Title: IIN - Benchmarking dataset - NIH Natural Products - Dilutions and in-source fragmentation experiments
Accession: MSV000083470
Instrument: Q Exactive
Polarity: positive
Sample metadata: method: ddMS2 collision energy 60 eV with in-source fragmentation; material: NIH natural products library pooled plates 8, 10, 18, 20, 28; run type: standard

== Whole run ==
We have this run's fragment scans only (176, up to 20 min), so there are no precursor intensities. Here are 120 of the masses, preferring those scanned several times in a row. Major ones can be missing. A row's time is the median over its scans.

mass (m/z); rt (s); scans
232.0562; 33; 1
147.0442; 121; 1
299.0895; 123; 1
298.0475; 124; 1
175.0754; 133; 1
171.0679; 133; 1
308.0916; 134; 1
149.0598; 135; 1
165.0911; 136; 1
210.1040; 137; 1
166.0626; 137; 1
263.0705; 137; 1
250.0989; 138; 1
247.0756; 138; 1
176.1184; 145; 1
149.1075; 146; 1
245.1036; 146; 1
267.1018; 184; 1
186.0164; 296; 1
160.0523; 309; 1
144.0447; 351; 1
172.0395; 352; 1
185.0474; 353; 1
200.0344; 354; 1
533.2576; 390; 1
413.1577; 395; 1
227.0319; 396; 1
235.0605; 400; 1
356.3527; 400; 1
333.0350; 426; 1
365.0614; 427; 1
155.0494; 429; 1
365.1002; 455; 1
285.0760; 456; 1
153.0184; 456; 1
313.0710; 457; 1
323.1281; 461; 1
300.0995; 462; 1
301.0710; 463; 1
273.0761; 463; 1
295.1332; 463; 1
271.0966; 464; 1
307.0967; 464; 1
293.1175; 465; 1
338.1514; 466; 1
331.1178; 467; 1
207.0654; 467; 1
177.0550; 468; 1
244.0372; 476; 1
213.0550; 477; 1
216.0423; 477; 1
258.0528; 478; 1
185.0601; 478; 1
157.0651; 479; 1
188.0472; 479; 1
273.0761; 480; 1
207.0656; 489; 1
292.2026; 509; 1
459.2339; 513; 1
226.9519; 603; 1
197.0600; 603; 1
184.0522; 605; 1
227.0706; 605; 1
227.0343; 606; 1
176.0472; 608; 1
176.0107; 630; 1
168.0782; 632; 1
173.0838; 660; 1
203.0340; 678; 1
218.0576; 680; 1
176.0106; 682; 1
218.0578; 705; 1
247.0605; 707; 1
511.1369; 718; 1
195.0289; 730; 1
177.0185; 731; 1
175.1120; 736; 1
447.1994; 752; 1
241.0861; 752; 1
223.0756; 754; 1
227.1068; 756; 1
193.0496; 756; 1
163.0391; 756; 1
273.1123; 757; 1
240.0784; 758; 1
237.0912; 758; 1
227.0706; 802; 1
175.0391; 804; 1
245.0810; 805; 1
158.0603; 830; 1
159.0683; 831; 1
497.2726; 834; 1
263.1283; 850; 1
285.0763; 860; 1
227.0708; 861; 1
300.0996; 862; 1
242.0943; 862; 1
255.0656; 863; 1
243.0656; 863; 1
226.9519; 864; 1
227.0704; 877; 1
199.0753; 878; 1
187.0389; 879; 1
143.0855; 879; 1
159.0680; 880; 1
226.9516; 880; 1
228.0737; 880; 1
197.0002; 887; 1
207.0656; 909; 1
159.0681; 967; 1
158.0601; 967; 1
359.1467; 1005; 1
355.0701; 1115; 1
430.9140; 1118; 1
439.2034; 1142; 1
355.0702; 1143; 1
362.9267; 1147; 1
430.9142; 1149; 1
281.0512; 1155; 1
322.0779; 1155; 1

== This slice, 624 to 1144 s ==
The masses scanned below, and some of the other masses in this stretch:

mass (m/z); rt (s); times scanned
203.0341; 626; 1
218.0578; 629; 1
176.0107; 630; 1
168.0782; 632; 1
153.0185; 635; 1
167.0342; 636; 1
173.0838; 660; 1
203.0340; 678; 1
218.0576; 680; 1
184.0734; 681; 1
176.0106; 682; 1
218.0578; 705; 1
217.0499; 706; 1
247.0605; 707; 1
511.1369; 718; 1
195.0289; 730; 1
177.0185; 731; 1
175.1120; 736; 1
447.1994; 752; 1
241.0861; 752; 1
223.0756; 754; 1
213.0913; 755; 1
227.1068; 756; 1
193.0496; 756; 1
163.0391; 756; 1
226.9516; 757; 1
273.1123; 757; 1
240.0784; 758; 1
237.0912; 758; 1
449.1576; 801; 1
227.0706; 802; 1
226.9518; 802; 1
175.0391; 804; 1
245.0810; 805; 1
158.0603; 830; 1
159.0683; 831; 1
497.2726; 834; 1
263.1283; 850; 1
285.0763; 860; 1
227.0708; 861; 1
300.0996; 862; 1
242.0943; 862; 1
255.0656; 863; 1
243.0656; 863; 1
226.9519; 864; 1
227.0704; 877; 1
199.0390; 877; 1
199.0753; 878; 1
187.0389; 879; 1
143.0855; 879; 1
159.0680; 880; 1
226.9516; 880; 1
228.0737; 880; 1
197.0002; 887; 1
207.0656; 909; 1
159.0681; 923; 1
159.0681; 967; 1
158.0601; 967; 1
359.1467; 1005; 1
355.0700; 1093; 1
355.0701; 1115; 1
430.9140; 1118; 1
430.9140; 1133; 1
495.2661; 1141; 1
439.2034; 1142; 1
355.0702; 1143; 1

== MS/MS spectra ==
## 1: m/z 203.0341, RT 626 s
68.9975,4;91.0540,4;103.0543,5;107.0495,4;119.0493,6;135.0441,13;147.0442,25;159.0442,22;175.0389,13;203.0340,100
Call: Composition C11H7O4+; not identified further. Estimated probability 1.00.
Assigned peaks:
68.9975: C3HO2+
103.0543: C8H7+
119.0493: C8H7O+
147.0442: C9H7O2+
159.0442: C10H7O2+
175.0389: C10H7O3+
203.0340: precursor

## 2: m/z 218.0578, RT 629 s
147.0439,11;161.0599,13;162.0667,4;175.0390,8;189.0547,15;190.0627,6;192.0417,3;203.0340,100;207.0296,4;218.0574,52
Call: Probably not a sample metabolite as such: calcium adduct ion, CaC6H14N2O4+. Estimated probability 0.86.

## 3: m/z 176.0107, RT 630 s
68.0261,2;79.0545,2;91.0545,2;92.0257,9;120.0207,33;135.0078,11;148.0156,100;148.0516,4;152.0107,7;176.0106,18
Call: Ranked ion formulas (unconfirmed): C5H7NO4P+, score 0.30. Losses from the precursor: CO to 148.0156.

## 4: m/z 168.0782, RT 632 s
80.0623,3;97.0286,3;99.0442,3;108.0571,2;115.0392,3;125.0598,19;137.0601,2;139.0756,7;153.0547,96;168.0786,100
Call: Ranked ion formulas (unconfirmed): C5H15NO3P+, score 0.44. By mass alone: 153.0547 C8H9O3+, 139.0756 C8H11O2+, 125.0598 C7H9O2+.

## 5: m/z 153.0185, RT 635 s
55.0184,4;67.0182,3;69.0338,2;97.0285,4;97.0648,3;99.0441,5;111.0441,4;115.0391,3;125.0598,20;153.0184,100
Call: C7H5O4+; most likely C7H4O4 as [M+H]+. No structure assigned.

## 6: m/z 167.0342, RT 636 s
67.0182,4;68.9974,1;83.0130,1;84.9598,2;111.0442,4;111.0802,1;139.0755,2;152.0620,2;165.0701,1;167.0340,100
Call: Best ion formula, uncertain: C8H7O4+. Estimated probability 0.73.
Possible structures for C8H6O4 [M+H]+ (probability):
4,6-dihydroxybenzofuran-3(2H)-one, O=C1COc2cc(O)cc(O)c21, p=12%
other, p=88%
Assigned peaks:
67.0182: C4H3O+
68.9974: C3HO2+
83.0130: C4H3O2+
111.0442: C6H7O2+
167.0340: precursor

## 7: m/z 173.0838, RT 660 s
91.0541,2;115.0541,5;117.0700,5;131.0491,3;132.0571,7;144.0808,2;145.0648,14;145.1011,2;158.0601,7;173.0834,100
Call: By mass alone: 144.0808 C10H10N+, 117.0700 C9H9+, 115.0541 C9H7+.

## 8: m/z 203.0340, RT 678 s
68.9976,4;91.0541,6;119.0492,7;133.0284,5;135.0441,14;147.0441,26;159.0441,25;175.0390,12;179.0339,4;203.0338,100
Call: Composition C11H7O4+; not identified further. Estimated probability 1.00.
Assigned peaks:
68.9976: C3HO2+
119.0492: C8H7O+
133.0284: C8H5O2+
147.0441: C9H7O2+
159.0441: C10H7O2+
175.0390: C10H7O3+
203.0338: precursor

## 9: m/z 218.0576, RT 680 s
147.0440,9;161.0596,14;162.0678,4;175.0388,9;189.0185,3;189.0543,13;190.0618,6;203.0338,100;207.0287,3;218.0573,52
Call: Probably not a sample metabolite as such: calcium adduct ion, CaC6H14N2O4+. Estimated probability 0.86.

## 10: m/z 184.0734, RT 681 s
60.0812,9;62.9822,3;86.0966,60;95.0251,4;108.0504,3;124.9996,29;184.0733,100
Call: Phosphocholine, C[N+](C)(C)CCOP(=O)([O-])O; C5H15NO4P, [M]+. No standard was run. Estimated probability 0.95.
Possible structures for C5H14NO4P [M]+ (probability):
Phosphocholine, C[N+](C)(C)CCOP(=O)([O-])O, p=95%
other, p=5%
Assigned peaks:
60.0812: C3H10N+ protonated trimethylamine
86.0966: C5H12N+
124.9996: C2H6O4P+
184.0733: precursor

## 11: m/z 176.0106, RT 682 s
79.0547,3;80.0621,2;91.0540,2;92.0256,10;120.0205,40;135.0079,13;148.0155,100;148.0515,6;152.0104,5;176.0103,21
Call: Ranked ion formulas (unconfirmed): C5H7NO4P+, score 0.41. Losses from the precursor: CO to 148.0155.

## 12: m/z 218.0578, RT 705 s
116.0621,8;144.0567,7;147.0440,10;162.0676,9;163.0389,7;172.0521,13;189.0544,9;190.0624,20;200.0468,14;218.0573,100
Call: Probably not a sample metabolite as such: calcium adduct ion, CaC6H14N2O4+. Estimated probability 0.66.

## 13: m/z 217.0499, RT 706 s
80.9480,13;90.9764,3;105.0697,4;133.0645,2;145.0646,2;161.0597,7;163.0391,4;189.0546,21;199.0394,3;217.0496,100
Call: Composition C12H9O4+; not identified further. Estimated probability 0.99.
Assigned peaks:
133.0645: C9H9O+
145.0646: C10H9O+
161.0597: C10H9O2+
163.0391: C9H7O3+
189.0546: C11H9O3+
199.0394: C12H7O3+
217.0496: precursor

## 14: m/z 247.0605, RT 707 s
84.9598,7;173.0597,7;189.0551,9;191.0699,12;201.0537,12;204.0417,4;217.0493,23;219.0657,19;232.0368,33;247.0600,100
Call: C13H11O5+; most likely C13H10O5 as [M+H]+. No structure assigned. Estimated probability 0.92.
Assigned peaks:
173.0597: C11H9O2+
189.0551: C11H9O3+
191.0699: C11H11O3+
201.0537: C12H9O3+
204.0417: C11H8O4+•
217.0493: C12H9O4+
219.0657: C12H11O4+
232.0368: C12H8O5+•
247.0600: precursor

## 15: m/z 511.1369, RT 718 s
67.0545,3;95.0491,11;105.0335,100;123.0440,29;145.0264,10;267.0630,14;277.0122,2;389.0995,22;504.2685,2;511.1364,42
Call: C28H24NaO8+; most likely C28H24O8 as [M+Na]+. No structure assigned. Estimated probability 0.98.
Possible structures for C28H24O8 [M+Na]+ (probability):
O=C(OCC1=CC(OC(=O)c2ccccc2)C(O)C(OC(=O)c2ccccc2)C1O)c1ccccc1, p=23%
O=C(OCC1=CC(O)C(O)C(OC(=O)c2ccccc2)C1OC(=O)c1ccccc1)c1ccccc1, p=12%
O=C(OCC1=CC(OC(=O)c2ccccc2)C(OC(=O)c2ccccc2)C(O)C1O)c1ccccc1, p=9%
O=C(OCC(OC(=O)c1ccccc1)C1C(=O)CC(O)C1OC(=O)c1ccccc1)c1ccccc1, p=3%
other, p=53%
Assigned peaks:
95.0491: C6H7O+
105.0335: C7H5O+
123.0440: C7H7O2+
145.0264: C7H6NaO2+
267.0630: C14H12NaO4+
389.0995: C21H18NaO6+
511.1364: precursor

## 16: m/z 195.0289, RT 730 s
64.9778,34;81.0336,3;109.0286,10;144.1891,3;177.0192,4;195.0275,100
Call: Composition C9H7O5+; not identified further. This ion alone may not settle the call.

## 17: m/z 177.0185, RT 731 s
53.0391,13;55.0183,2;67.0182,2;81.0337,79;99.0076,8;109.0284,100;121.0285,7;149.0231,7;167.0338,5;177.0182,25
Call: Composition C9H5O4+; not identified further. Estimated probability 0.99.
Assigned peaks:
121.0285: C7H5O2+
149.0231: C8H5O3+
177.0182: precursor

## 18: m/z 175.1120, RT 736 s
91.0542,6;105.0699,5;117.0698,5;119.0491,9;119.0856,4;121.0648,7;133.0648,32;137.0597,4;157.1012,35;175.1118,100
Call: Composition C12H15O+; not identified further. Estimated probability 1.00.
Assigned peaks:
91.0542: C7H7+
105.0699: C8H9+
117.0698: C9H9+
119.0491: C8H7O+
119.0856: C9H11+
121.0648: C8H9O+
133.0648: C9H9O+
157.1012: C12H13+
175.1118: precursor

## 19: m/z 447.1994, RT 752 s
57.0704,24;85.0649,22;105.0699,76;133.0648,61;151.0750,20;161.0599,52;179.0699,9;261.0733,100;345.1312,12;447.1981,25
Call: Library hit: Didrovaltrate; C22H32O8; [M+Na]+; CC(=O)OC1CC2C(COC(=O)CC(C)C)=COC(OC(=O)CC(C)C)C2C12CO2.
Assigned peaks:
57.0704: C4H9+ from *CC(C)C
85.0649: C5H9O+ from *C(=O)CC(C)C
105.0699: C8H9+
133.0648: C9H9O+
151.0750: C9H11O2+
161.0599: C10H9O2+
261.0733: C12H14NaO5+
345.1312: C17H22NaO6+
447.1981: precursor

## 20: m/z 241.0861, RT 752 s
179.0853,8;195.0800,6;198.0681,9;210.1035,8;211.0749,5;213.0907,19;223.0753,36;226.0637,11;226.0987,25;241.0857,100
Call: C15H13O3+; most likely C15H12O3 as [M+H]+. No structure assigned. Estimated probability 0.90.
Assigned peaks:
179.0853: C14H11+
195.0800: C14H11O+
198.0681: C13H10O2+•
211.0749: C14H11O2+
213.0907: C14H13O2+
223.0753: C15H11O2+
241.0857: precursor

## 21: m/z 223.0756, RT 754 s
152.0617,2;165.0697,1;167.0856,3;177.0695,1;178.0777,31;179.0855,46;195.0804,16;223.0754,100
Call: Comes out with scan 20, and the two masses fit one molecule, C15H12O3, as [M+H]+ there and [M+H-H2O]+ here. So this ion is probably C15H11O2+.
Assigned peaks:
167.0856: C13H11+
178.0777: C14H10+•
179.0855: C14H11+
195.0804: C14H11O+
223.0754: precursor

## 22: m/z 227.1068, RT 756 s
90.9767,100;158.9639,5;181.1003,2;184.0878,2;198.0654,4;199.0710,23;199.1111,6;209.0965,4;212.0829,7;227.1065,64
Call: Composition C15H15O2+; not identified further. Much of the strong signal is not assigned to this ion.

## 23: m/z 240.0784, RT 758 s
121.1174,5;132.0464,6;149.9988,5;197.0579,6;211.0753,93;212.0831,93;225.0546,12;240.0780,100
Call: Best ion formula, uncertain: C12H15ClNO2+. Estimated probability 0.68.
Possible structures for C12H14ClNO2 [M+H]+ (probability):
2-chloro-5-methoxy-4-pyrrolidin-1-ylbenzaldehyde, COc1cc(C=O)c(Cl)cc1N1CCCC1, p=12%
other, p=88%
Assigned peaks:
211.0753: C11H14ClNO+•
212.0831: C11H15ClNO+
225.0546: C11H12ClNO2+•
240.0780: precursor

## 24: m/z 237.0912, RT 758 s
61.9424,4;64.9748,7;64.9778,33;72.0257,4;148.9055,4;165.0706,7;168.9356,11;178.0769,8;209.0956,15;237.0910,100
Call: Best ion formula, uncertain: C16H13O2+. This ion alone may not settle the call.

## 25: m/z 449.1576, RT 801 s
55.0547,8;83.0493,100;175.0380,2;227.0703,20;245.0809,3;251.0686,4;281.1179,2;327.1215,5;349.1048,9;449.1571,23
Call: C24H26NaO7+; most likely C24H26O7 as [M+Na]+. No structure assigned. Estimated probability 1.00. Class: Coumarins and derivatives.
Possible structures for C24H26O7 [M+Na]+ (probability):
CC=C(C)C(=O)OC1c2c(ccc3ccc(=O)oc23)OC(C)(C)C1OC(=O)C(C)=CC, p=17%
CC(C)=CC(=O)OC1c2c(ccc3ccc(=O)oc23)OC(C)(C)C1OC(=O)C=C(C)C, p=13%
Calipteryxin, CC=C(C)C(=O)OC1C(OC(=O)C=C(C)C)c2c(ccc3ccc(=O)oc23)OC1(C)C, p=10%
Decursidin, CC(C)=CC(=O)OC1c2cc3ccc(=O)oc3cc2OC(C)(C)C1OC(=O)C=C(C)C, p=4%
CCC=CC(=O)OC1c2c(ccc3ccc(=O)oc23)OC(C)(C)C1OC(=O)C=CCC, p=4%
other, p=52%
Assigned peaks:
55.0547: C4H7+
83.0493: C5H7O+
227.0703: C14H11O3+
251.0686: C14H12NaO3+
327.1215: C19H19O5+
349.1048: C19H18NaO5+
449.1571: precursor

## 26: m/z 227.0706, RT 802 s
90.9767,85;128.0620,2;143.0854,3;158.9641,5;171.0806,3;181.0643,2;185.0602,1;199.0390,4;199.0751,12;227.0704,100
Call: Composition C14H11O3+; not identified further.

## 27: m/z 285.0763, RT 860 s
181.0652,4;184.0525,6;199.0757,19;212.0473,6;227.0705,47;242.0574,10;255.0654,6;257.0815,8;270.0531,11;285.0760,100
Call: C16H13O5+; most likely C16H12O5 as [M+H]+. No structure assigned. Estimated probability 0.74.
Assigned peaks:
181.0652: C13H9O+
184.0525: C12H8O2+•
199.0757: C13H11O2+
212.0473: C13H8O3+•
227.0705: C14H11O3+
242.0574: C14H10O4+•
255.0654: C15H11O4+
257.0815: C15H13O4+
270.0531: C15H10O5+•
285.0760: precursor

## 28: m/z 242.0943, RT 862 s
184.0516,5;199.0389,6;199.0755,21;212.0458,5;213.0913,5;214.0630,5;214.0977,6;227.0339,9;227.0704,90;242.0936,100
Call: Ranked ion formulas (unconfirmed): C12H17ClNO2+, score 0.18.

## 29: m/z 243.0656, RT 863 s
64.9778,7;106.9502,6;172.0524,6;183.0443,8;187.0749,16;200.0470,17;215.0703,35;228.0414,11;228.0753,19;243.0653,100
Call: Composition C14H11O4+; not identified further. Estimated probability 0.96.
Assigned peaks:
172.0524: C11H8O2+•
183.0443: C12H7O2+
187.0749: C12H11O2+
200.0470: C12H8O3+•
215.0703: C13H11O3+
228.0414: C13H8O4+•
243.0653: precursor

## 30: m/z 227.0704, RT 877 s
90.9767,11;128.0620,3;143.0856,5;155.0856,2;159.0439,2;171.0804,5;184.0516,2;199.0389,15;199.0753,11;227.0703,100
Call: Composition C14H11O3+; not identified further. Estimated probability 0.99.
Possible structures (probability):
8-(2-hydroxypropan-2-yl)furo[2,3-h]chromen-2-one, CC(C)(O)c1cc2c(ccc3ccc(=O)oc32)o1 as [M+H-H2O]+, p=4%
9-prop-2-enylfuro[3,2-g]chromen-7-one, C=CCc1c2occc2cc2ccc(=O)oc12 as [M+H]+, p=4%
Oroselone, C=C(C)c1cc2c(ccc3ccc(=O)oc32)o1 as [M+H]+, p=3%
other, p=89%
Assigned peaks:
128.0620: C10H8+•
143.0856: C11H11+
155.0856: C12H11+
159.0439: C10H7O2+
171.0804: C12H11O+
184.0516: C12H8O2+•
199.0389: C12H7O3+
199.0753: C13H11O2+
227.0703: precursor

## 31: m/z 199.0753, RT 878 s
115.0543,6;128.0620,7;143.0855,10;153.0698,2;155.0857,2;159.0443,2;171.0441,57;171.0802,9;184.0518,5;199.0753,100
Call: Composition C13H11O2+; not identified further. Estimated probability 0.99.
Assigned peaks:
115.0543: C9H7+
128.0620: C10H8+•
143.0855: C11H11+
155.0857: C12H11+
171.0441: C11H7O2+
171.0802: C12H11O+
199.0753: precursor

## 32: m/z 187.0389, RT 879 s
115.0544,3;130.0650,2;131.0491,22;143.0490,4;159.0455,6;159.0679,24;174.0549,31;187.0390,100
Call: C11H7O3+; most likely C11H6O3 as [M+H]+. No structure assigned.

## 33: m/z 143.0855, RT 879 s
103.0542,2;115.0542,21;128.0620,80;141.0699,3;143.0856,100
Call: Composition C11H11+; not identified further. Estimated probability 0.97.
Assigned peaks:
115.0542: C9H7+
128.0620: C10H8+•
143.0856: precursor

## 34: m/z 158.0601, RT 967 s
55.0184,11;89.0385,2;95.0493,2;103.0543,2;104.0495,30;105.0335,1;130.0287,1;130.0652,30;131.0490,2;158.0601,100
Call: Composition C10H8NO+; not identified further. Estimated probability 0.99.
Assigned peaks:
55.0184: C3H3O+
89.0385: C7H5+
103.0543: C8H7+
104.0495: C7H6N+
130.0652: C9H8N+
131.0490: C9H7O+
158.0601: precursor

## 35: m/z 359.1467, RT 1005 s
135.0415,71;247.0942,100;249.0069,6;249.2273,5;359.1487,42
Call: Composition C18H24NaO6+; not identified further. Estimated probability 0.99.
Assigned peaks:
135.0415: C6H8NaO2+
247.0942: C12H16NaO4+
359.1487: precursor

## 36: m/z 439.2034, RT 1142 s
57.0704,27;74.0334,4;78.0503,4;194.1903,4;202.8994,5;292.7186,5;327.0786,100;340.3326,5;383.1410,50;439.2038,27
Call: C26H32O4P+; most likely C26H31O4P as [M+H]+. No structure assigned. Estimated probability 0.98.
Possible structures for C26H31O4P [M+H]+ (probability):
bis(4-tert-butylphenyl) phenyl phosphate, CC(C)(C)c1ccc(OP(=O)(Oc2ccccc2)Oc2ccc(C(C)(C)C)cc2)cc1, p=16%
bis(2-tert-butylphenyl) phenyl phosphate, CC(C)(C)c1ccccc1OP(=O)(Oc1ccccc1)Oc1ccccc1C(C)(C)C, p=15%
(2,4-ditert-butylphenyl) diphenyl phosphate, CC(C)(C)c1ccc(OP(=O)(Oc2ccccc2)Oc2ccccc2)c(C(C)(C)C)c1, p=5%
bis(3-tert-butylphenyl) phenyl phosphate, CC(C)(C)c1cccc(OP(=O)(Oc2ccccc2)Oc2cccc(C(C)(C)C)c2)c1, p=3%
other, p=61%
Assigned peaks:
57.0704: C4H9+
327.0786: C18H16O4P+
383.1410: C22H24O4P+
439.2038: precursor

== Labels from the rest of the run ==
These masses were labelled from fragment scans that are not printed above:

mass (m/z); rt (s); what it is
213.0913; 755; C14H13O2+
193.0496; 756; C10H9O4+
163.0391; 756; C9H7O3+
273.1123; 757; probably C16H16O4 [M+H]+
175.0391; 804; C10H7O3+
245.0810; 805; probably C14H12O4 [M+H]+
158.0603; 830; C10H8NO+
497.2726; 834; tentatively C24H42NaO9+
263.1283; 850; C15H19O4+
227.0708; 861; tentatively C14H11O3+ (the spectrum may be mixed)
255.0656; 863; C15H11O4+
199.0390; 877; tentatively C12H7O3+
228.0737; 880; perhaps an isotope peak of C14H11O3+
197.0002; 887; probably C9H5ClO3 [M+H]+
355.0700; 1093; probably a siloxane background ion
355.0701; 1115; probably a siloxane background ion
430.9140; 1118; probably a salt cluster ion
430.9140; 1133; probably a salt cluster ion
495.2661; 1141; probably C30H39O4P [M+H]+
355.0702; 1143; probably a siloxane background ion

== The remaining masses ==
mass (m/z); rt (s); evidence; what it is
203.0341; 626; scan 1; C11H7O4+
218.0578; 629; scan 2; probably a calcium adduct ion
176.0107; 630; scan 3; no label
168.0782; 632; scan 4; no label
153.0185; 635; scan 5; probably C7H4O4 [M+H]+
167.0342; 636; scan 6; tentatively C8H7O4+
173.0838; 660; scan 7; no label
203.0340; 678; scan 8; C11H7O4+
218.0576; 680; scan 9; probably a calcium adduct ion
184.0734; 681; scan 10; Phosphocholine, C5H15NO4P [M]+
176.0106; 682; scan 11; no label
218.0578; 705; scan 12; probably a calcium adduct ion
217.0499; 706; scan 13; C12H9O4+
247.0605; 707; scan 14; probably C13H10O5 [M+H]+
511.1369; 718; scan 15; probably C28H24O8 [M+Na]+
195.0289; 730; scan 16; probably C9H7O5+
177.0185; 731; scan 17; C9H5O4+
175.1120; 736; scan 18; C12H15O+
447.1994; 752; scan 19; putatively Didrovaltrate, C22H32O8 [M+Na]+
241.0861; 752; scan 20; probably C15H12O3 [M+H]+
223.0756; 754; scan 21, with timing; probably [M+H-H2O]+ of the molecule that gives 241.0861 (C15H12O3)
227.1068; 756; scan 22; probably C15H15O2+ (the spectrum may be mixed)
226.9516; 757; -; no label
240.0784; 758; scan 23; tentatively C12H15ClNO2+
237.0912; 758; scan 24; tentatively C16H13O2+
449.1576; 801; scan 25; probably C24H26O7 [M+Na]+
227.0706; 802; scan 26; probably C14H11O3+
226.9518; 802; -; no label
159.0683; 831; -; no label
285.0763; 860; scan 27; probably C16H12O5 [M+H]+
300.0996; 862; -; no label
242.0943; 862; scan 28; no label
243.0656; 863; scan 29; C14H11O4+
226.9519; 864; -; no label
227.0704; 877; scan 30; C14H11O3+
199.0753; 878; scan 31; C13H11O2+
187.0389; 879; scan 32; probably C11H6O3 [M+H]+
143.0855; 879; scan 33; C11H11+
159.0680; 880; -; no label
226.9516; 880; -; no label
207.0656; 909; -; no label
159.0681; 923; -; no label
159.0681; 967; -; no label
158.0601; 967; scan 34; C10H8NO+
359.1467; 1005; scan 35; C18H24NaO6+
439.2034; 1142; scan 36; probably C26H31O4P [M+H]+

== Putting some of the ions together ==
- At 752 s, 2 masses probably come from one molecule, C15H12O3: 241.0861 [M+H]+ and 223.0756 [M+H-H2O]+.